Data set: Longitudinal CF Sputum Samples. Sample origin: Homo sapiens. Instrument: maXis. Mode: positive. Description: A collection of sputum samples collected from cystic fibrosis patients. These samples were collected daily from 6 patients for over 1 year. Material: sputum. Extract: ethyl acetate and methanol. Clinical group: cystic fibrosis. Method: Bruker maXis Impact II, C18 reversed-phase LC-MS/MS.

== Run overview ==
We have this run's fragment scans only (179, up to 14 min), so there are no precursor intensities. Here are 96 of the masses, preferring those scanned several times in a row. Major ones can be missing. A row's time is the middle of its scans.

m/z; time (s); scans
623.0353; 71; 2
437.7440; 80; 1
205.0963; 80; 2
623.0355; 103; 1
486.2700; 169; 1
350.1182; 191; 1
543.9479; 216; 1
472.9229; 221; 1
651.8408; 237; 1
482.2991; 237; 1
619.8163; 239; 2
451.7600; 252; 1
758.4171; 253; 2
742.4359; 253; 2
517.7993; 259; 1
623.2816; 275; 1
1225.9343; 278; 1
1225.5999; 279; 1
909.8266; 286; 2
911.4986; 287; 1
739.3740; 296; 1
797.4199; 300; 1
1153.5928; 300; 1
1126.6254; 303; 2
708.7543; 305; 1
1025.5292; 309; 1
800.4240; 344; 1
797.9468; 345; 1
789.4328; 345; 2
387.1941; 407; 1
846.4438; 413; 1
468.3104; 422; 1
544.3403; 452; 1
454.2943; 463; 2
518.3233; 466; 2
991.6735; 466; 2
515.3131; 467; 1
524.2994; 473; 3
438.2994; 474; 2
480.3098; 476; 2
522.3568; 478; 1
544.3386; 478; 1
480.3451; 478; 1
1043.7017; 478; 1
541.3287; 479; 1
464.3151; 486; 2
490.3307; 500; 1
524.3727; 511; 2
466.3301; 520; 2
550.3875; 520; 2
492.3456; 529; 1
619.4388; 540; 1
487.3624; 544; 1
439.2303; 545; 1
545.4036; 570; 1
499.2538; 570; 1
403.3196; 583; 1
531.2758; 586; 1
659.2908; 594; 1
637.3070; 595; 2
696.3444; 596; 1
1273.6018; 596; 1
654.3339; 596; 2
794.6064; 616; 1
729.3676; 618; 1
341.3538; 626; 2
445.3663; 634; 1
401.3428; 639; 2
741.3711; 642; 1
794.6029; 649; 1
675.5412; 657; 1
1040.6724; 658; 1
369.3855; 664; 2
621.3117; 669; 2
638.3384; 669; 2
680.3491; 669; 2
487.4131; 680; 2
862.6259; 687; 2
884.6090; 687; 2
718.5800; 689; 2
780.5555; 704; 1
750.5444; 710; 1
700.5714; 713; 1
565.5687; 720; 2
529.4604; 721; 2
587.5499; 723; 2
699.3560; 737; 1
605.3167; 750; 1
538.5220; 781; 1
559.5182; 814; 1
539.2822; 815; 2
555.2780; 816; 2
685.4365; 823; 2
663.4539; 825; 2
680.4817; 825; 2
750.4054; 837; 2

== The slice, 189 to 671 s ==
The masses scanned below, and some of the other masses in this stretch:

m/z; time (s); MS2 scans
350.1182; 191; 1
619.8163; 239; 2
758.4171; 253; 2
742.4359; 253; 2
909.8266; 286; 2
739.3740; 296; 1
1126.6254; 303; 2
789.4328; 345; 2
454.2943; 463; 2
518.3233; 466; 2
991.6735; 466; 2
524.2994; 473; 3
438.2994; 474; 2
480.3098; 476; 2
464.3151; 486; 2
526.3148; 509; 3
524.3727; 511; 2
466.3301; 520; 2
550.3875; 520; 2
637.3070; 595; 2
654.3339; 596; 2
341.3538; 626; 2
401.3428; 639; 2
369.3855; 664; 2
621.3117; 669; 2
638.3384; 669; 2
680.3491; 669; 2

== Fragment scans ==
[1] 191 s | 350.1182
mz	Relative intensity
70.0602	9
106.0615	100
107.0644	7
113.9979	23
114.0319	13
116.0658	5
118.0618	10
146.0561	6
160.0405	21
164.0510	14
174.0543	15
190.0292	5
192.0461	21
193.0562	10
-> Neutral formula C16H19N3O4S ([M+H]+); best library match Ampicillin, SMILES CC1(C)SC2C(NC(=O)C(N)c3ccccc3)C(=O)N2C1C(=O)O.
Fragment ions:
  118.0618 C3H8N3O2+
  146.0561 C4H8N3O3+
  160.0405 C9H6NO2+ (loss of C7H14N2O2S)
  174.0543 C10H8NO2+ (loss of C6H12N2O2S)

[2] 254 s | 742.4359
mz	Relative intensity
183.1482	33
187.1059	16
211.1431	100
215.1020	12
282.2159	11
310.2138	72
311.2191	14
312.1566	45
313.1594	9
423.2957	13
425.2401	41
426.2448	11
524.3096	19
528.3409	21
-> Likely formula C34H59N7O11 ([M+H]+, ion C34H60N7O11+). (p = 0.95).
Fragment ions:
  211.1431 C9H17N5O+•
  215.1020 C9H15N2O4+
  310.2138 C16H28N3O3+

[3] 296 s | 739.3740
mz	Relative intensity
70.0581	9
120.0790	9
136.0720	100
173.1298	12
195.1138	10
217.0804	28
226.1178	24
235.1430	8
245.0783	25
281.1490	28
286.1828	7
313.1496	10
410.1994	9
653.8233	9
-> Formula only (level 4): C40H47FN8O5, [M+H]+.
Fragment ions:
  136.0720 C3H10N3O3+
  173.1298 C8H17N2O2+

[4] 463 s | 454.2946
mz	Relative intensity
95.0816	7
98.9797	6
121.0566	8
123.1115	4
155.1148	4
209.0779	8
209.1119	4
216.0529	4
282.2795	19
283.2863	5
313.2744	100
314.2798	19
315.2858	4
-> lysophosphatidylethanolamine; LPE 16:0; C21H44NO7P; [M+H]+. The spectrum gives chain length, not branching or attachment site.
Fragment ions:
  282.2795 C18H36NO+ (loss of C3H9O6P)
  313.2744 C19H37O3+ (loss of C2H8NO4P)

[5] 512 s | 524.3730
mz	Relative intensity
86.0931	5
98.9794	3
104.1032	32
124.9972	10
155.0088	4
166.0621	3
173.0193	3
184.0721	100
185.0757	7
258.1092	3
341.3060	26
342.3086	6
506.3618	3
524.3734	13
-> Composition C26H55NO7P+; not identified further. A better scan would help confirm this.

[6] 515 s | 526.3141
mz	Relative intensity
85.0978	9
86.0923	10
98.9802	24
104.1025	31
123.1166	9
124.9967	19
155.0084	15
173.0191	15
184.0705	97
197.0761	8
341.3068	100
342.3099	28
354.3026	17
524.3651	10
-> Composition C24H49NO9P+; not identified further. A better scan would help confirm this.

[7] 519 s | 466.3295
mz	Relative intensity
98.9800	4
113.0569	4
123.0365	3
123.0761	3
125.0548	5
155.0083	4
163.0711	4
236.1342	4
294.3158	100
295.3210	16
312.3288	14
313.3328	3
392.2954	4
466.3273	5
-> A weak lead: LPE O-18:1, C23H48NO6P, [M+H]+. This ion alone may not settle the call. (p = 0.64).
Fragment ions:
  294.3158 C20H40N+ (loss of C3H9O6P)
  466.3273 precursor

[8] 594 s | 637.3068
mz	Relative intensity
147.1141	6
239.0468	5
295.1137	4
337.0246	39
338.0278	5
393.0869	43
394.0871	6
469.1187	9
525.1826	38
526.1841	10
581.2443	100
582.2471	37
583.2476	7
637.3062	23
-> Best ion formula, uncertain: C33H51O8P2+. (p = 0.58).
Fragment ions:
  239.0468 C11H12O4P+
  393.0869 C15H23O8P2+
  469.1187 C21H27O8P2+ (loss of C12H24)
  525.1826 C25H35O8P2+ (loss of C8H16)
  581.2443 C29H43O8P2+ (loss of C4H8)
  637.3062 precursor
Candidates for C33H50O8P2 [M+H]+, with the chance of each:
  CC(C)(C)c1ccc(OP2(=O)OCC3(CO2)COP(=O)(Oc2ccc(C(C)(C)C)cc2C(C)(C)C)OC3)c(C(C)(C)C)c1 47%
  none of these 53%

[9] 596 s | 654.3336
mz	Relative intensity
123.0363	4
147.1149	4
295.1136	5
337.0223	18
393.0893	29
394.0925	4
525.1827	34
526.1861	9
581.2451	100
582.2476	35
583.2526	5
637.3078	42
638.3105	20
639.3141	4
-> Best ion formula, uncertain: C33H54NO8P2+. This spectrum alone may not be enough to confirm it. (p = 0.59).
Fragment ions:
  295.1136 C22H15O+
  525.1827 C25H35O8P2+ (loss of C8H19N)
  581.2451 C29H43O8P2+ (loss of C4H11N)
  637.3078 C33H51O8P2+ (loss of NH3)

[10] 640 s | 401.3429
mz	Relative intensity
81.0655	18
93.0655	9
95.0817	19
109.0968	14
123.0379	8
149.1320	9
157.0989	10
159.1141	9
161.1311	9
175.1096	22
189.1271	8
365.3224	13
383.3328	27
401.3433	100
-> Composition C27H45O2+; not identified further.

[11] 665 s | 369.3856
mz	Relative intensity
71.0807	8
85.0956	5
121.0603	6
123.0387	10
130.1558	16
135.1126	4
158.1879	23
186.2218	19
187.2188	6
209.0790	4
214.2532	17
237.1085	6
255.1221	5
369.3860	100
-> Best ion formula, uncertain: C23H49N2O+.

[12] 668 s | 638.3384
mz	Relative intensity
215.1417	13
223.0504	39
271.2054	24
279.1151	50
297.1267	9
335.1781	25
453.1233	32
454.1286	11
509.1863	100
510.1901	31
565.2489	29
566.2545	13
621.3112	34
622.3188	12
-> [M+NH4]+ of C33H50O7P2; best candidate, uncertain: CC(C)(C)c1ccc(OP2OCC3(CO2)COP(=O)(Oc2ccc(C(C)(C)C)cc2C(C)(C)C)OC3)c(C(C)(C)C)c1. (p = 0.53).
Fragment ions:
  223.0504 C4H17O6P2+
  271.2054 C19H27O+
  279.1151 C15H20O3P+
  453.1233 C21H27O7P2+ (loss of C12H27N)
  509.1863 C25H35O7P2+ (loss of C8H19N)
  565.2489 C29H43O7P2+ (loss of C4H11N)
  621.3112 C33H51O7P2+ (loss of NH3)
  622.3188 C33H52O7P2+•
Candidates for C33H50O7P2 [M+NH4]+, with the chance of each:
  CC(C)(C)c1ccc(OP2OCC3(CO2)COP(=O)(Oc2ccc(C(C)(C)C)cc2C(C)(C)C)OC3)c(C(C)(C)C)c1 53%
  none of these 47%

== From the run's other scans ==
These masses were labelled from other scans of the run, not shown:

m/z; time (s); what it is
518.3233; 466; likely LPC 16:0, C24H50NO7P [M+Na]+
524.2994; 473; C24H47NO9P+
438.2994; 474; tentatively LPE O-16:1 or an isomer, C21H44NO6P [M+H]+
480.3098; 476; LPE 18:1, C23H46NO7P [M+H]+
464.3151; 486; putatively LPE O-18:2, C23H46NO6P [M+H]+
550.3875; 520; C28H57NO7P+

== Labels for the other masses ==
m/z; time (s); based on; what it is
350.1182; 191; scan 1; putatively Ampicillin, C16H19N3O4S [M+H]+
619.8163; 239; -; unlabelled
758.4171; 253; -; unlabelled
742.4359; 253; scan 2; probably C34H59N7O11 [M+H]+
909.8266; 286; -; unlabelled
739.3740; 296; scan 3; probably C40H47FN8O5 [M+H]+
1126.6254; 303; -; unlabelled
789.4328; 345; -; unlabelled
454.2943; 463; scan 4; LPE 16:0, C21H44NO7P [M+H]+
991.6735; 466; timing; probably [2M+H]+ of the molecule that gives 518.3233 (likely LPC 16:0)
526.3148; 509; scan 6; probably C24H49NO9P+
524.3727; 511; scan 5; probably C26H55NO7P+
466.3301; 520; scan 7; tentatively LPE O-18:1, C23H48NO6P [M+H]+
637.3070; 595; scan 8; tentatively C33H51O8P2+
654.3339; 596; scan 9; tentatively C33H54NO8P2+
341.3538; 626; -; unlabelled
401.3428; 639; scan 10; probably C27H45O2+
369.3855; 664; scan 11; tentatively C23H49N2O+
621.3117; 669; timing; probably [M+H]+ of the molecule that gives 638.3384 (C33H50O7P2), usually a lab contaminant
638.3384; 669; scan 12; tentatively CC(C)(C)c1ccc(OP2OCC3(CO2)COP(=O)(Oc2ccc(C(C)(C)C)cc2C(C)(C)C)OC3)c(C(C)(C)C)c1, C33H50O7P2 [M+NH4]+, usually a lab contaminant
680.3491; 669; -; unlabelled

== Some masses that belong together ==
- At 466 s, 2 masses probably come from one molecule, likely LPC 16:0 (C24H50NO7P): 518.3233 [M+Na]+ and 991.6735 [2M+H]+.
- At 669 s, 2 masses probably come from one molecule, tentatively CC(C)(C)c1ccc(OP2OCC3(CO2)COP(=O)(Oc2ccc(C(C)(C)C)cc2C(C)(C)C)OC3)c(C(C)(C)C)c1 (C33H50O7P2), usually a lab contaminant: 638.3384 [M+NH4]+ and 621.3117 [M+H]+.